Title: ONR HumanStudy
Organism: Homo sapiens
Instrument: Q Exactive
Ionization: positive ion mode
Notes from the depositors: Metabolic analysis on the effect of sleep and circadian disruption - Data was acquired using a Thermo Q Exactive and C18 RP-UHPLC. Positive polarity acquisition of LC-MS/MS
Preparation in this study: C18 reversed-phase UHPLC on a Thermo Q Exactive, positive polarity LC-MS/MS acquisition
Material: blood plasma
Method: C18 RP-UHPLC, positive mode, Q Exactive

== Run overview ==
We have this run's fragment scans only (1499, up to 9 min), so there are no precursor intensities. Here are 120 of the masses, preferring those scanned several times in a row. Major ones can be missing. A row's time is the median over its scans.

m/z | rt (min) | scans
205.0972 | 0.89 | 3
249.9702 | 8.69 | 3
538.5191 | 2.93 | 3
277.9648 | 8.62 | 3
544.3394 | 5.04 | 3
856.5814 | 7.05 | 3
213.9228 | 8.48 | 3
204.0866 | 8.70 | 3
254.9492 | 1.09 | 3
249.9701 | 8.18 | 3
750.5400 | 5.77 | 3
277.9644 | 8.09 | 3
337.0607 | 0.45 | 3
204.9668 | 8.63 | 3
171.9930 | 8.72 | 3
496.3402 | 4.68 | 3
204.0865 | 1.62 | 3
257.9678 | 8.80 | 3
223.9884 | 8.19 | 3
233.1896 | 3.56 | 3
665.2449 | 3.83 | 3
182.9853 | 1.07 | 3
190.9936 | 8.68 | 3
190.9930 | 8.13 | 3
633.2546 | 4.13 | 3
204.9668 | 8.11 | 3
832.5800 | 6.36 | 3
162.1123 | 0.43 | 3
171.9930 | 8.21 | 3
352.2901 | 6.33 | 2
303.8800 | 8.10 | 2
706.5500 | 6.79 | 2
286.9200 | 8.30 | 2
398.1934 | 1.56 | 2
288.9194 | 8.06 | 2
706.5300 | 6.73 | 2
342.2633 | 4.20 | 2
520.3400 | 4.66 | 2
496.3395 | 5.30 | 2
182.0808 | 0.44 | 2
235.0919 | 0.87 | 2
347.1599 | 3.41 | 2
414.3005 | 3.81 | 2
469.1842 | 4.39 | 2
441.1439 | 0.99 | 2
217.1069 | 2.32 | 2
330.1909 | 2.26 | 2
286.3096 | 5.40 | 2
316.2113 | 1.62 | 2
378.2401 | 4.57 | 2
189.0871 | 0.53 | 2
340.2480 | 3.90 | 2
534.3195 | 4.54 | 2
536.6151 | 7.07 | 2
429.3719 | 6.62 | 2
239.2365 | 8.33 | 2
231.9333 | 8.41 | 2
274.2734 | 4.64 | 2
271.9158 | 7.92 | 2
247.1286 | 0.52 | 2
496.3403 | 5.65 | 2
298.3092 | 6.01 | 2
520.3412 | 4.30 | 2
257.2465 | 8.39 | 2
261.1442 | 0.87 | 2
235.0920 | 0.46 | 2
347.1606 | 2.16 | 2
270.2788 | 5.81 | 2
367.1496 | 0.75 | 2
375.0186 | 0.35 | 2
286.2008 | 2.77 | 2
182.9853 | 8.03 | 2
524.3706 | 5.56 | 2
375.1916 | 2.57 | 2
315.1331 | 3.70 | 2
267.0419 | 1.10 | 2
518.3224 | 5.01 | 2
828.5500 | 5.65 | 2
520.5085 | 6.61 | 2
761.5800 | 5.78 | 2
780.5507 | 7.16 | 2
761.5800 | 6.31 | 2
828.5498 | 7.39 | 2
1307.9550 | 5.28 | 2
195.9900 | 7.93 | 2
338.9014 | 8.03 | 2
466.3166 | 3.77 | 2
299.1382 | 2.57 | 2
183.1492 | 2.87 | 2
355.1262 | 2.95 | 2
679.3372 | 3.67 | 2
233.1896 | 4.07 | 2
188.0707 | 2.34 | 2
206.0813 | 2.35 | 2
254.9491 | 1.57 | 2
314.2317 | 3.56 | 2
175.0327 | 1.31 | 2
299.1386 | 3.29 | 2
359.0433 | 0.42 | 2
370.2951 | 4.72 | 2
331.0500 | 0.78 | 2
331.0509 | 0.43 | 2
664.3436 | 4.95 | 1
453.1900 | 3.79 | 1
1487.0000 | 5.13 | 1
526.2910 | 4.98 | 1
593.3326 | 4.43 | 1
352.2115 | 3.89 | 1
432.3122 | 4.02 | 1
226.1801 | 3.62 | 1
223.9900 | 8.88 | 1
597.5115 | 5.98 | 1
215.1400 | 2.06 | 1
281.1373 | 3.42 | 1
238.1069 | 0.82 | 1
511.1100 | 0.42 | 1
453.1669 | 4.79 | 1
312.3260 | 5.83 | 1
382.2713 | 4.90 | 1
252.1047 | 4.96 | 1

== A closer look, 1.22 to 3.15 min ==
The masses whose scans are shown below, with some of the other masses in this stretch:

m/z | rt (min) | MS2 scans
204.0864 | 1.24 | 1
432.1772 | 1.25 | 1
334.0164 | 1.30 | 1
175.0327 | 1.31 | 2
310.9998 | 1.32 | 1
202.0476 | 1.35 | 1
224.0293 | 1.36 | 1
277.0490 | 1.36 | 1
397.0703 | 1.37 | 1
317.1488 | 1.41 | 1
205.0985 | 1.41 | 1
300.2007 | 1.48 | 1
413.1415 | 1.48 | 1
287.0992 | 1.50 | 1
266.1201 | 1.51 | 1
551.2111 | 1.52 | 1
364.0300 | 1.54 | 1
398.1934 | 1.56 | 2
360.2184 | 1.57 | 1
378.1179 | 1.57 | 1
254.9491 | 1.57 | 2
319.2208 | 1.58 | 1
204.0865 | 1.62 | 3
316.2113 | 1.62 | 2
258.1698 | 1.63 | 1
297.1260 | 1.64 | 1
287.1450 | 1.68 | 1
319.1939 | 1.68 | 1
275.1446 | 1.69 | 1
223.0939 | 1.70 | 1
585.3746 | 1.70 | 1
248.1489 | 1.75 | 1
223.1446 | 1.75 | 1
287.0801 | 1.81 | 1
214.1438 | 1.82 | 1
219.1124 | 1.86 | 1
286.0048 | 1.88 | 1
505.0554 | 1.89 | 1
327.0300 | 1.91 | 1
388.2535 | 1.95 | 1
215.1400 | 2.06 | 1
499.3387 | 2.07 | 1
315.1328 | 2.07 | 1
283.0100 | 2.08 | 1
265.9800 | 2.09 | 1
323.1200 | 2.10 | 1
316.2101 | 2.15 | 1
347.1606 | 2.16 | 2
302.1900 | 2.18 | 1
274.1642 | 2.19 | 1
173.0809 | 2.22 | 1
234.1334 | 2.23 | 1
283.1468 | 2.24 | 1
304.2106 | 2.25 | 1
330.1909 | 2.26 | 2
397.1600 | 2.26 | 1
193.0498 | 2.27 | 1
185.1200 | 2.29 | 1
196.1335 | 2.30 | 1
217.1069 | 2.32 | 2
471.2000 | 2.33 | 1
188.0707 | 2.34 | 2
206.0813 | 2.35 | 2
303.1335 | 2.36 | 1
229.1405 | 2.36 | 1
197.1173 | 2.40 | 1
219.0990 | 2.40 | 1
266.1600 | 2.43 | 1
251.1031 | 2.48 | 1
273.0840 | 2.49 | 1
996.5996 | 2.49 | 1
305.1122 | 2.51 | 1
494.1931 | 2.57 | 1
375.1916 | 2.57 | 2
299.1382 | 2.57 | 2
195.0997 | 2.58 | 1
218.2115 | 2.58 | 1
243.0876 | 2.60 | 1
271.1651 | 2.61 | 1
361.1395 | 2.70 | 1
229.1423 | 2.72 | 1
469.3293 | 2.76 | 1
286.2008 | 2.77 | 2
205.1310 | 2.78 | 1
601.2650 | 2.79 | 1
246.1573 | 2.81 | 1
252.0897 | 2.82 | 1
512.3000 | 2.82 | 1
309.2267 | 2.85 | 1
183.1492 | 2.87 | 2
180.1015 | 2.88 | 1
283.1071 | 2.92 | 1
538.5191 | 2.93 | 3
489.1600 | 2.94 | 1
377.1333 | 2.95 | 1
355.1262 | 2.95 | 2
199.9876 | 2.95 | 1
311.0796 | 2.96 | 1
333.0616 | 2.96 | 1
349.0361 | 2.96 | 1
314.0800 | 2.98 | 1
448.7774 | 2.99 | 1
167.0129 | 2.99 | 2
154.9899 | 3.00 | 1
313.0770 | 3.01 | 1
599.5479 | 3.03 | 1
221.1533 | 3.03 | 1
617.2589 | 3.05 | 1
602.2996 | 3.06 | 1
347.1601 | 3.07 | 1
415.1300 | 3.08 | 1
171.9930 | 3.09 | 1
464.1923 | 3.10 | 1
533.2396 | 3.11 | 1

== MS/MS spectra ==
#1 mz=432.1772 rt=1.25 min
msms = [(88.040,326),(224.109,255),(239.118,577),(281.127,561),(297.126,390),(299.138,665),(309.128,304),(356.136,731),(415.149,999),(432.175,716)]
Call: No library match. Formula: undetermined. Mass differences fit NH3 to 415.149. Fragments with one fitting formula: 88.040 C3H6NO2+.

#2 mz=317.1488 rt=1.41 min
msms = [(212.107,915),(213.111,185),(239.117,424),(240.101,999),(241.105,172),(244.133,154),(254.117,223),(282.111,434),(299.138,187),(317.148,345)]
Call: Best ion formula, uncertain: C17H21N2O4+. (p = 0.66).
Assigned peaks:
- 317.148 = precursor
- 299.138 = C17H19N2O3+
- 282.111 = C17H16NO3+
- 254.117 = C16H16NO2+
- 244.133 = C15H18NO2+
- 240.101 = C15H14NO2+
- 239.117 = C15H15N2O+
- 212.107 = C14H14NO+

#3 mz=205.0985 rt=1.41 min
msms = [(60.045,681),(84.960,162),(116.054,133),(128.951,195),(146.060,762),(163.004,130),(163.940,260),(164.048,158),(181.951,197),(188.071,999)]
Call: [M+H]+ of C11H12N2O2; best candidate, uncertain: Tryptophan, NC(Cc1c[nH]c2ccccc12)C(=O)O. (p = 0.62). Class: Indoles and derivatives.
Assigned peaks:
- 188.071 = C11H10NO2+
- 146.060 = C9H8NO+
- 60.045 = C2H6NO+
Possible structures for C11H12N2O2 [M+H]+ (probability):
- Tryptophan, NC(Cc1c[nH]c2ccccc12)C(=O)O: 0.62
- 2-(1H-indol-3-ylmethylamino)acetic acid, O=C(O)CNCc1c[nH]c2ccccc12: 0.03
- something else: 0.35

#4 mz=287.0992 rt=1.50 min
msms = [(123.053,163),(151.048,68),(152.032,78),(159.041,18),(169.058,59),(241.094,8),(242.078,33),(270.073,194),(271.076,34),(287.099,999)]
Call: C13H16N2O4, seen as [M+Na]+. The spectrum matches Phenylacetylglutamine, NC(=O)CCC(NC(=O)Cc1ccccc1)C(=O)O (MSI level 2). (Organic acids and derivatives / Carboxylic acids and derivatives).
Assigned peaks:
- 287.099 = precursor
- 270.073 = C13H13NNaO4+
- 169.058 = C5H10N2NaO3+
- 152.032 = C5H7NNaO3+
- 151.048 = C5H8N2NaO2+
- 123.053 = C4H8N2NaO+

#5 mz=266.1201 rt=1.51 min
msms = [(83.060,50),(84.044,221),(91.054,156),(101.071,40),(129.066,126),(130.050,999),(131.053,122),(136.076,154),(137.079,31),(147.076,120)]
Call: Best ion formula, uncertain: C13H17N2O4+. What was isolated is the M+1 isotope of that ion. (p = 0.51)

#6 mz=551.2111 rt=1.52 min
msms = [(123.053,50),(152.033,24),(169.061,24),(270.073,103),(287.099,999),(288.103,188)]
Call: Elutes with scan 4, and the two masses fit one molecule, C13H16N2O4, as [M+Na]+ there and [2M+Na]+ here. The ion is then C26H32N4NaO8+.
Assigned peaks:
- 123.053 = C4H8N2NaO+

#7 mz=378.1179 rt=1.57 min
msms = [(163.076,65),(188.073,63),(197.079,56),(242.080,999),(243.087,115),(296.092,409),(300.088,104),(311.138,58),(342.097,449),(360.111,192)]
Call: Ion C18H20NO8+, likely [M+H]+ of C18H19NO8; structure open. (p = 0.92).
Assigned peaks:
- 342.097 = C18H16NO6+
- 300.088 = C16H14NO5+
- 296.092 = C17H14NO4+
- 242.080 = C14H12NO3+
- 163.076 = C10H11O2+

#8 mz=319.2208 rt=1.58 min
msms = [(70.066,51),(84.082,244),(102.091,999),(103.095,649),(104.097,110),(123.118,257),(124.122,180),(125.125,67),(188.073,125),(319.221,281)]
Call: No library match. Formula: undetermined. Fragments with one fitting formula: 84.082 C5H10N+, 70.066 C4H8N+.

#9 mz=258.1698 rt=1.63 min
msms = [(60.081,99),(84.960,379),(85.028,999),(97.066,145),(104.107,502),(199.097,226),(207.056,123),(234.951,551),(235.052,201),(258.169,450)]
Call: Fragments are those of a acylcarnitine. Mass fits CAR 6:1, C13H23NO4, as [M+H]+. Double-bond position and branching are not determined.
Assigned peaks:
- 258.169 = precursor
- 199.097 = C10H15O4+
- 104.107 = C5H14NO+
- 97.066 = C6H9O+
- 85.028 = C4H5O2+
- 60.081 = C3H10N+

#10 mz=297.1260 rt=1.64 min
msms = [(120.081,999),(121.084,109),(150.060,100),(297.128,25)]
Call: Neutral formula C14H20N2O3S ([M+H]+); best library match H-Phe-Met-OH, SMILES C(=O)(O)C(CCSC)NC(=O)C(N)Cc1ccccc1. Class: Carboxylic acids and derivatives.
Assigned peaks:
- 297.128 = precursor
- 120.081 = C8H10N+ phenylalanine immonium

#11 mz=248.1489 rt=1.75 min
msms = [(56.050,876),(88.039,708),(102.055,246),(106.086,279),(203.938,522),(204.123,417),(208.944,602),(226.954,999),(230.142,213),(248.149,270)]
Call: Best ion formula, uncertain: C11H22NO5+. This spectrum alone may not be enough to confirm it. (p = 0.56).
Assigned peaks:
- 248.149 = precursor
- 204.123 = C9H18NO4+

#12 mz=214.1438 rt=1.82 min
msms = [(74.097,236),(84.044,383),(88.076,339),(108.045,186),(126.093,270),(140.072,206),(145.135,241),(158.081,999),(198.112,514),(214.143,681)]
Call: Ion C11H20NO3+, likely [M+H]+ of C11H19NO3; structure open. (p = 0.76).
Assigned peaks:
- 214.143 = precursor
- 198.112 = C10H16NO3+
- 158.081 = C7H12NO3+
- 108.045 = C6H6NO+
- 88.076 = C4H10NO+
- 84.044 = C4H6NO+
- 74.097 = C4H12N+

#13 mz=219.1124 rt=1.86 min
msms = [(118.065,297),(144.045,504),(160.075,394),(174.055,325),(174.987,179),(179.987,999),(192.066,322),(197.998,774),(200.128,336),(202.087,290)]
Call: Ion C12H15N2O2+, likely [M+H]+ of C12H14N2O2; structure open. Some main peaks are unassigned, so the spectrum may be mixed.

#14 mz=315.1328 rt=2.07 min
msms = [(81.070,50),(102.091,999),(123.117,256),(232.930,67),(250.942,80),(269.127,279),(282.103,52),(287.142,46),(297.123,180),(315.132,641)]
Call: The ion is best explained as C17H19N2O4+.
Assigned peaks:
- 315.132 = precursor
- 297.123 = C17H17N2O3+
- 269.127 = C16H17N2O2+
- 123.117 = C9H15+
- 102.091 = C5H12NO+
- 81.070 = C6H9+

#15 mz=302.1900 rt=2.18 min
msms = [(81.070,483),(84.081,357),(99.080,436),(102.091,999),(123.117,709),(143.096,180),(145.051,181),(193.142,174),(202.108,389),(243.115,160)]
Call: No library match. Formula: undetermined. Fragments with one fitting formula: 123.117 C9H15+, 84.081 C5H10N+, 81.070 C6H9+.

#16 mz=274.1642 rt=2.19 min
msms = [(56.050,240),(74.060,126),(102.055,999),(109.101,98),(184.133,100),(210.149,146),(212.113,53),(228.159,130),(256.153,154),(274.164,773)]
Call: Ion C13H24NO5+, likely [M+H]+ of C13H23NO5; structure open. (p = 0.77). Class: Carboxylic acids and derivatives.
Assigned peaks:
- 274.164 = precursor
- 256.153 = C13H22NO4+
- 228.159 = C12H22NO3+
- 210.149 = C12H20NO2+
- 184.133 = C10H18NO2+
- 109.101 = C8H13+
- 102.055 = C4H8NO2+
- 74.060 = C3H8NO+
- 56.050 = C3H6N+

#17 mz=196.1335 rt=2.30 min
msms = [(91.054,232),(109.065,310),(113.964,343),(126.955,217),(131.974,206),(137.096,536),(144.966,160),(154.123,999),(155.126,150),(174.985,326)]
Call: Ion formula C11H18NO2+; adduct and structure open. (p = 0.95).
Assigned peaks:
- 154.123 = C9H16NO+
- 137.096 = C9H13O+
- 109.065 = C7H9O+
- 91.054 = C7H7+

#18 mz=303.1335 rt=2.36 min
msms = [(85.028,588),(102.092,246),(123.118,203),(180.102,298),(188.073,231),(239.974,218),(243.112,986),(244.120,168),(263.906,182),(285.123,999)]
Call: Formula C16H18N2O4 ([M+H]+), rings plus double bonds: 9. No structure assigned.
Assigned peaks:
- 285.123 = C16H17N2O3+
- 244.120 = C14H16N2O2+•
- 243.112 = C14H15N2O2+
- 180.102 = C10H14NO2+
- 102.092 = C5H12NO+
- 85.028 = C4H5O2+

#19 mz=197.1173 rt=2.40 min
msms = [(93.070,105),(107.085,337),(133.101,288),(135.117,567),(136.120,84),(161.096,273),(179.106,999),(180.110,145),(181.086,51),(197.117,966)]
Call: [M+H]+, C11H16O3, CC1(C)CC(O)CC2(C)OC(=O)C=C12, Loliolide [level 2]. Class: Benzofurans.
Assigned peaks:
- 197.117 = precursor
- 179.106 = C11H15O2+
- 161.096 = C11H13O+
- 135.117 = C10H15+
- 133.101 = C10H13+
- 107.085 = C8H11+
- 93.070 = C7H9+

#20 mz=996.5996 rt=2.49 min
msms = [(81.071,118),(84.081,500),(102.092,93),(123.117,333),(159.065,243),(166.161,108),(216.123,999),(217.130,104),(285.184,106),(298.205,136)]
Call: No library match. Formula: undetermined. Fragments with one fitting formula: 123.117 C9H15+, 84.081 C5H10N+, 81.071 C6H9+.

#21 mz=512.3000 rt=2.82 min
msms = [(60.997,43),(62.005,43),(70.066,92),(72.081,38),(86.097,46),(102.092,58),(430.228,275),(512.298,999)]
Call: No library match. Formula: undetermined. Fragments with one fitting formula: 102.092 C5H12NO+, 86.097 C5H12N+, 72.081 C4H10N+, 70.066 C4H8N+.

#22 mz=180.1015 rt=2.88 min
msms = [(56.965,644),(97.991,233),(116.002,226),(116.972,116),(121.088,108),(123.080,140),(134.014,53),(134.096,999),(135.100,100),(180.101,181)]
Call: Ion C10H14NO2+, likely [M+H]+ of C10H13NO2; structure open. (p = 0.98).
Assigned peaks:
- 180.101 = precursor
- 134.096 = C9H12N+
- 123.080 = C8H11O+
- 121.088 = C8H11N+•

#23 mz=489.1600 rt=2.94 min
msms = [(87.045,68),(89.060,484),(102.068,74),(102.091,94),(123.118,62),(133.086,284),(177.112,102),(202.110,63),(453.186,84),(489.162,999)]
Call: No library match. Formula: undetermined. Fragments with one fitting formula: 89.060 C4H9O2+, 87.045 C4H7O2+.

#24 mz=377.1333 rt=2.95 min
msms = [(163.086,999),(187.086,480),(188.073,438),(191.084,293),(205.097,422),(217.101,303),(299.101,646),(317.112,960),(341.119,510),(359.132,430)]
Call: Probably not a sample metabolite as such: calcium adduct ion, CaC18H27NO3S+. (p = 0.67)

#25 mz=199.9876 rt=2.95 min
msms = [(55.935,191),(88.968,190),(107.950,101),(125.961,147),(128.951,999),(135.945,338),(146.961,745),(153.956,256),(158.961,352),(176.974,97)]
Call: Reads as inorganic or metal-containing ion. (p = 0.80)

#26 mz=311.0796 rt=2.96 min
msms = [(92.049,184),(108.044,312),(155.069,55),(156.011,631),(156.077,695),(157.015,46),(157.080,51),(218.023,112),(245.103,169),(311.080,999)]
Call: C12H14N4O4S, seen as [M+H]+. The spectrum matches Sulfadimethoxine, n1c(OC)cc(NS(=O)(=O)c2ccc(N)cc2)nc1OC (MSI level 2). The isomer Sulfadoxine (COc1ncnc(NS(=O)(=O)c2ccc(N)cc2)c1OC) fits about as well. Compound class: Benzenoids > Benzene and substituted derivatives.
Assigned peaks:
- 311.080 = precursor
- 245.103 = C12H13N4O2+
- 218.023 = C6H8N3O4S+
- 156.077 = C6H10N3O2+
- 156.011 = C6H6NO2S+
- 108.044 = C6H6NO+
- 92.049 = C6H6N+

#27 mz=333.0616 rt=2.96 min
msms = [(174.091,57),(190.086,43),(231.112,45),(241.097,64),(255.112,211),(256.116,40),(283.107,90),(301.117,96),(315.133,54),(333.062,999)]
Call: Elutes with scan 26, and together they fit one molecule, C12H14N4O4S, as [M+H]+ there and [M+Na]+ here. The ion is then C12H14N4NaO4S+.

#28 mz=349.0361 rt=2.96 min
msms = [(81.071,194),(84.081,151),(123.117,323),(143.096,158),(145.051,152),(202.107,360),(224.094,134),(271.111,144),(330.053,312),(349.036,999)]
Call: Appears at about the same time as scan 26, and together they fit one molecule, C12H14N4O4S, as [M+H]+ there and [M+K]+ here. The ion is then C12H14KN4O4S+.

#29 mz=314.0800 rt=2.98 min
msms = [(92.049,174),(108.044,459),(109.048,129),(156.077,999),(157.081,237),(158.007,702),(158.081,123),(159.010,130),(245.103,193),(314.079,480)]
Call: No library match. Candidate ion formulas, none certain: C12H16N3O5S+, score 0.52. The first would be C12H15N3O5S as [M+H]+. Assuming C12H16N3O5S+: fragment formulas: 158.081 C7H12NO3+, 156.077 C6H10N3O2+, 108.044 C6H6NO+, 92.049 C6H6N+.

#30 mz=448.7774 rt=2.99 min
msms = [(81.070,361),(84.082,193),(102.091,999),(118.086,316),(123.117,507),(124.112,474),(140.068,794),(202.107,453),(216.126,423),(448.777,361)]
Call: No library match. Formula: undetermined. Fragments with one fitting formula: 124.112 C8H14N+, 123.117 C9H15+, 118.086 C5H12NO2+, 84.082 C5H10N+, 81.070 C6H9+.

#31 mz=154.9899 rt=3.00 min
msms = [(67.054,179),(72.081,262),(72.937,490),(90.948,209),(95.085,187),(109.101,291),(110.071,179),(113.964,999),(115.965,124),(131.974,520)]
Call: Probably not a sample metabolite as such: iron adduct ion, FeC4H7N2O+. (p = 0.96)

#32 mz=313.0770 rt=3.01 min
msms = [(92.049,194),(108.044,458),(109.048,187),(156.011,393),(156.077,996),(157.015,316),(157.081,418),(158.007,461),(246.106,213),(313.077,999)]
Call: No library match. Formula: undetermined. Fragments with one fitting formula: 92.049 C6H6N+.

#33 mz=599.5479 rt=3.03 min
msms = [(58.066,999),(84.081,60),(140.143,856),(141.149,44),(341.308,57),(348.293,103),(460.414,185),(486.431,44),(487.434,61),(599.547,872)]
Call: Best ion formula, uncertain: C35H67N8+. (p = 0.70).
Assigned peaks:
- 599.547 = precursor
- 460.414 = C26H50N7+
- 140.143 = C9H18N+
- 84.081 = C5H10N+
- 58.066 = C3H8N+
Possible structures for C35H66N8 [M+H]+ (probability):
- CC(C)(C)CC(C)(C)Nc1nc2nc(n1)N(C1CC(C)(C)NC(C)(C)C1)CCCCCCN2C1CC(C)(C)NC(C)(C)C1: 0.16
- Cc1nc(NC2CCCCC2)nc(N(CCCCCCN(C)C2CC(C)(C)NC(C)(C)C2)C2CC(C)(C)NC(C)(C)C2)n1: 0.10
- something else: 0.74

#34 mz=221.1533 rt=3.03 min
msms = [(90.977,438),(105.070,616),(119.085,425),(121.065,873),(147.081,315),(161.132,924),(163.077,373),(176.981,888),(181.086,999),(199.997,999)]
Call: Best ion formula, uncertain: C14H21O2+. Some main peaks are unassigned, so the spectrum may be mixed.

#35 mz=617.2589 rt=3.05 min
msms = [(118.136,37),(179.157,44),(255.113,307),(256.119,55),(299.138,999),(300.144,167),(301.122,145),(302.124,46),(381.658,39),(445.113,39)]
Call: Ion C33H37N4O8+, likely [M+H]+ of C33H36N4O8; structure open. (p = 0.72). Class: Tetrapyrroles and derivatives.
Assigned peaks:
- 301.122 = C21H17O2+
- 300.144 = C14H22NO6+
- 299.138 = C17H19N2O3+
- 255.113 = C15H15N2O2+
Possible structures for C33H36N4O8 [M+H]+ (probability):
- C=CC1=C(C)C(=Cc2[nH]c(Cc3[nH]c(C=C4NC(=O)C(C)C4=CC(=O)O)c(C)c3CCC(=O)O)c(CCC(=O)O)c2C)NC1=O (in silico): 0.08
- C=CC1=C(C)C(=O)NC1=Cc1[nH]c(Cc2[nH]c(C=C3NC(=O)C(CC(=O)O)=C3C)c(C)c2CCC(=O)O)c(CCC(=O)O)c1C (in silico): 0.03
- CC(=O)c1c(O)[nH]c(C=C2N=C(CC3=NC(=Cc4[nH]c(O)c(C(C)=O)c4C)C(C)=C3CCC(=O)O)C(CCC(=O)O)=C2C)c1C: 0.03
- something else: 0.86

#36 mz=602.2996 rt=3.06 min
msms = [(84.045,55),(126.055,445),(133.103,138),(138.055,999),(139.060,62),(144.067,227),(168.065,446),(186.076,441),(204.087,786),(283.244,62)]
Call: Best ion formula, uncertain: C29H48NO10S+. (p = 0.61).
Assigned peaks:
- 283.244 = C18H35S+
- 204.087 = C8H14NO5+
- 186.076 = C8H12NO4+
- 168.065 = C8H10NO3+
- 138.055 = C7H8NO2+
- 126.055 = C6H8NO2+
- 84.045 = C4H6NO+

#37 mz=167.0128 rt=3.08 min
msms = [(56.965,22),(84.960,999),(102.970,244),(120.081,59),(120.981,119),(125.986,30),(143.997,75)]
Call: Reads as inorganic or metal-containing ion. (p = 0.80)

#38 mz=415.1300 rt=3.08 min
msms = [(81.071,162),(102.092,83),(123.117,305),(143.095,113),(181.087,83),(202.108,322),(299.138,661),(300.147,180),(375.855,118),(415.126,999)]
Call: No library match. Formula: undetermined. Fragments with one fitting formula: 123.117 C9H15+, 102.092 C5H12NO+, 81.071 C6H9+.

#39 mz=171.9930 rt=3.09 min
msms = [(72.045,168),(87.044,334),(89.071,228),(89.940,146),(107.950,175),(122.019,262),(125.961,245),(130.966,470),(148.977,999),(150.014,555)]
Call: Reads as inorganic or metal-containing ion. A better scan would help confirm this. (p = 0.78)

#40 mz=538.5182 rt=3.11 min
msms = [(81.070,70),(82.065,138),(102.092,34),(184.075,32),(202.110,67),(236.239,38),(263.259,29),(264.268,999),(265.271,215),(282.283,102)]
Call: [M+H]+ of C34H67NO3. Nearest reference: Cer 18:1;O2/16:0; the fit is partial. Compound class: ceramide.
Assigned peaks:
- 264.268 = C18H34N+
- 82.065 = C5H8N+
- 81.070 = C6H9+

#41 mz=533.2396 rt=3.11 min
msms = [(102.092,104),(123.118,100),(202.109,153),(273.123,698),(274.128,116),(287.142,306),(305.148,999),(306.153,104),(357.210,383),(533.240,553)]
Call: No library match. Formula: undetermined. Mass differences fit C6H8O6 to 357.210. Fragments with one fitting formula: 102.092 C5H12NO+.

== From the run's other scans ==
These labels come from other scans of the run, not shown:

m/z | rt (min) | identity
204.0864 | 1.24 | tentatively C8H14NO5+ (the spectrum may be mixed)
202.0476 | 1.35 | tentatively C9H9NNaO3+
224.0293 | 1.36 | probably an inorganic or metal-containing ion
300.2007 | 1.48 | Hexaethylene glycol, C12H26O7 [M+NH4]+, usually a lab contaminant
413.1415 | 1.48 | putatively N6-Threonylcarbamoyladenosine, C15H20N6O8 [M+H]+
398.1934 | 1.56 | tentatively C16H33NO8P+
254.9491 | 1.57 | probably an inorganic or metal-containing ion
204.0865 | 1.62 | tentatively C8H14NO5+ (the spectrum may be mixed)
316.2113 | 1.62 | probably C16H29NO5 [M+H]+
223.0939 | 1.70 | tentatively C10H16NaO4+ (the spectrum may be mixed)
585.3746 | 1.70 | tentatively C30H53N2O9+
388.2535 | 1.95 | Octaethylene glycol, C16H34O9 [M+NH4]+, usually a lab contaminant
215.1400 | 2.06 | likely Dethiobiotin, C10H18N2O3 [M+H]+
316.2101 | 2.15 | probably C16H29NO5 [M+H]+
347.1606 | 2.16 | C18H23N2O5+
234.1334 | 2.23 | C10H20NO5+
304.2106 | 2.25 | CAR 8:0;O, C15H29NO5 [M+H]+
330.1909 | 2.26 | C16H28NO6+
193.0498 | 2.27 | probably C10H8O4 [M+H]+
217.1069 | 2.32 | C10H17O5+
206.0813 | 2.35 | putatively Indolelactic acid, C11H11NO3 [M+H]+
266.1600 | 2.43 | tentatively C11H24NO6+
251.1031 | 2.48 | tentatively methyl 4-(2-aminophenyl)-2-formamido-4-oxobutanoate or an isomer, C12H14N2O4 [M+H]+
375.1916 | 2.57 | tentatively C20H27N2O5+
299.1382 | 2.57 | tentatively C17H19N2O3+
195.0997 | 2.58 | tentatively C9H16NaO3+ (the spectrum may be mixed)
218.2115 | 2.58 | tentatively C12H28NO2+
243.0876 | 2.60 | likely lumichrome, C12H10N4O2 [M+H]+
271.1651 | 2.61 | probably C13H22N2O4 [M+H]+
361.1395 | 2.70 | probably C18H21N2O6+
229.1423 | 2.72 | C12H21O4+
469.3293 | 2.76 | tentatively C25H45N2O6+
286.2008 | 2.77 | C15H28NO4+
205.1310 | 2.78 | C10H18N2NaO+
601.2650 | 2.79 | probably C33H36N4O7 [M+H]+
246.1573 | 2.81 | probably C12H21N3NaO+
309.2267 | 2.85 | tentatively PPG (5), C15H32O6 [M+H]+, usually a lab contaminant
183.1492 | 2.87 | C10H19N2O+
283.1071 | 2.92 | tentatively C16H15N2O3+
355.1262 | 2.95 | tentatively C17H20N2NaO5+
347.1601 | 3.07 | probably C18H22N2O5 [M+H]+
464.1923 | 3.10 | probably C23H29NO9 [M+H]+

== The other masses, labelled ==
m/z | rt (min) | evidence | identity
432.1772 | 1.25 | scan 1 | not assigned
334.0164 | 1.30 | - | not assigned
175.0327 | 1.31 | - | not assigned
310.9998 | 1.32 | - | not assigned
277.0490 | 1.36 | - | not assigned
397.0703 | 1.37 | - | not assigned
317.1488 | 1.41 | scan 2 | tentatively C17H21N2O4+
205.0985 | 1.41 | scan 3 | tentatively Tryptophan, C11H12N2O2 [M+H]+
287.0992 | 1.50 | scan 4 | putatively Phenylacetylglutamine, C13H16N2O4 [M+Na]+
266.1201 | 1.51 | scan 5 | perhaps an isotope peak of C13H17N2O4+
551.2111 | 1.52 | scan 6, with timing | probably [2M+Na]+ of the molecule that gives 287.0992 (putatively Phenylacetylglutamine)
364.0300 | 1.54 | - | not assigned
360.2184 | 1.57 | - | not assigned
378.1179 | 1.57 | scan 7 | probably C18H19NO8 [M+H]+
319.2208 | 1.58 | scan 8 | not assigned
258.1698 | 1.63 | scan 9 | CAR 6:1, C13H23NO4 [M+H]+
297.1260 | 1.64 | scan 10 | putatively H-Phe-Met-OH, C14H20N2O3S [M+H]+
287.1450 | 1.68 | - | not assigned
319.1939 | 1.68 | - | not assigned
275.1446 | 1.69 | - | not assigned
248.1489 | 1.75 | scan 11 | tentatively C11H22NO5+
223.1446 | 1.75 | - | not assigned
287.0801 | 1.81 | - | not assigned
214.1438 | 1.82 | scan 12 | probably C11H19NO3 [M+H]+
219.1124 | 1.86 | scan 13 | probably C12H14N2O2 [M+H]+ (the spectrum may be mixed)
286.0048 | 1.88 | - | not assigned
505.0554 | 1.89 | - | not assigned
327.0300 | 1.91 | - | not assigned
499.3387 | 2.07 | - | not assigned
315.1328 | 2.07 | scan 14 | C17H19N2O4+
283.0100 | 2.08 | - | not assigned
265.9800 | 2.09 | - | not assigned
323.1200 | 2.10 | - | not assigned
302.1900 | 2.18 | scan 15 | not assigned
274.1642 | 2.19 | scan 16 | probably C13H23NO5 [M+H]+
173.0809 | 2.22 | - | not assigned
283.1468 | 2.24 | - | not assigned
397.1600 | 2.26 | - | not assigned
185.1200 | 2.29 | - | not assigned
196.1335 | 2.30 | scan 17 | C11H18NO2+
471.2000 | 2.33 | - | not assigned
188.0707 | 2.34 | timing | probably [M+H-H2O]+ of the molecule that gives 206.0813 (putatively Indolelactic acid)
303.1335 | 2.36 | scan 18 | probably C16H18N2O4 [M+H]+
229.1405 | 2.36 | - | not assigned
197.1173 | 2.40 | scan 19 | putatively Loliolide, C11H16O3 [M+H]+
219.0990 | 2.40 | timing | probably [M+Na]+ of the molecule that gives 197.1173 (putatively Loliolide)
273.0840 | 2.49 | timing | probably [M+Na]+ of the molecule that gives 251.1031 (C12H14N2O4)
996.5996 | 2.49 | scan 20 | not assigned
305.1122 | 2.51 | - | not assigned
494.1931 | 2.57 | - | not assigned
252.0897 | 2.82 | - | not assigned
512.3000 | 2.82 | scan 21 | not assigned
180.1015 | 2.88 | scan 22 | probably C10H13NO2 [M+H]+
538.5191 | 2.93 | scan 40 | tentatively Cer 18:1;O2/16:0 or an isomer, C34H67NO3 [M+H]+
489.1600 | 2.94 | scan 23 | not assigned
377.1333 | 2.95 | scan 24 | probably a calcium adduct ion
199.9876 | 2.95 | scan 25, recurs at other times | probably an inorganic or metal-containing ion (perhaps background, or a peak's tail)
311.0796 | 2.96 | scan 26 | putatively Sulfadimethoxine or an isomer, C12H14N4O4S [M+H]+, often an added standard
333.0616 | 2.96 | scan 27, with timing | probably [M+Na]+ of the molecule that gives 311.0796 (putatively Sulfadimethoxine or an isomer), often an added standard
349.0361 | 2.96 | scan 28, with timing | probably [M+K]+ of the molecule that gives 311.0796 (putatively Sulfadimethoxine or an isomer), often an added standard
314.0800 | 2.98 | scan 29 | not assigned
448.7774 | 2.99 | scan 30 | not assigned
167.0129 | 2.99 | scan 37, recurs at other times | probably an inorganic or metal-containing ion (perhaps background, or a peak's tail)
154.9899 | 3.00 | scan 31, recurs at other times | probably an iron adduct ion (perhaps background, or a peak's tail)
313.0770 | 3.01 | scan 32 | not assigned
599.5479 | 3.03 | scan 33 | tentatively C35H67N8+
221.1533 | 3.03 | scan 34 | tentatively C14H21O2+ (the spectrum may be mixed)
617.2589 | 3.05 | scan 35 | probably C33H36N4O8 [M+H]+
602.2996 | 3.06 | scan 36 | tentatively C29H48NO10S+
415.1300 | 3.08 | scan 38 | not assigned
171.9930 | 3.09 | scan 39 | probably an inorganic or metal-containing ion
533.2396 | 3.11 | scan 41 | not assigned

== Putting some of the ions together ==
- At 1.50 min, 2 masses probably come from one molecule, putatively Phenylacetylglutamine (C13H16N2O4): 287.0992 [M+Na]+ and 551.2111 [2M+Na]+.
- At 2.35 min, 2 masses probably come from one molecule, putatively Indolelactic acid (C11H11NO3): 206.0813 [M+H]+ and 188.0707 [M+H-H2O]+.
- At 2.40 min, 2 masses probably come from one molecule, putatively Loliolide (C11H16O3): 197.1173 [M+H]+ and 219.0990 [M+Na]+.
- At 2.48 min, 2 masses probably come from one molecule, tentatively methyl 4-(2-aminophenyl)-2-formamido-4-oxobutanoate or an isomer (C12H14N2O4): 251.1031 [M+H]+ and 273.0840 [M+Na]+.
- At 2.96 min, 3 masses probably come from one molecule, putatively Sulfadimethoxine or an isomer (C12H14N4O4S), often an added standard: 311.0796 [M+H]+, 333.0616 [M+Na]+ and 349.0361 [M+K]+.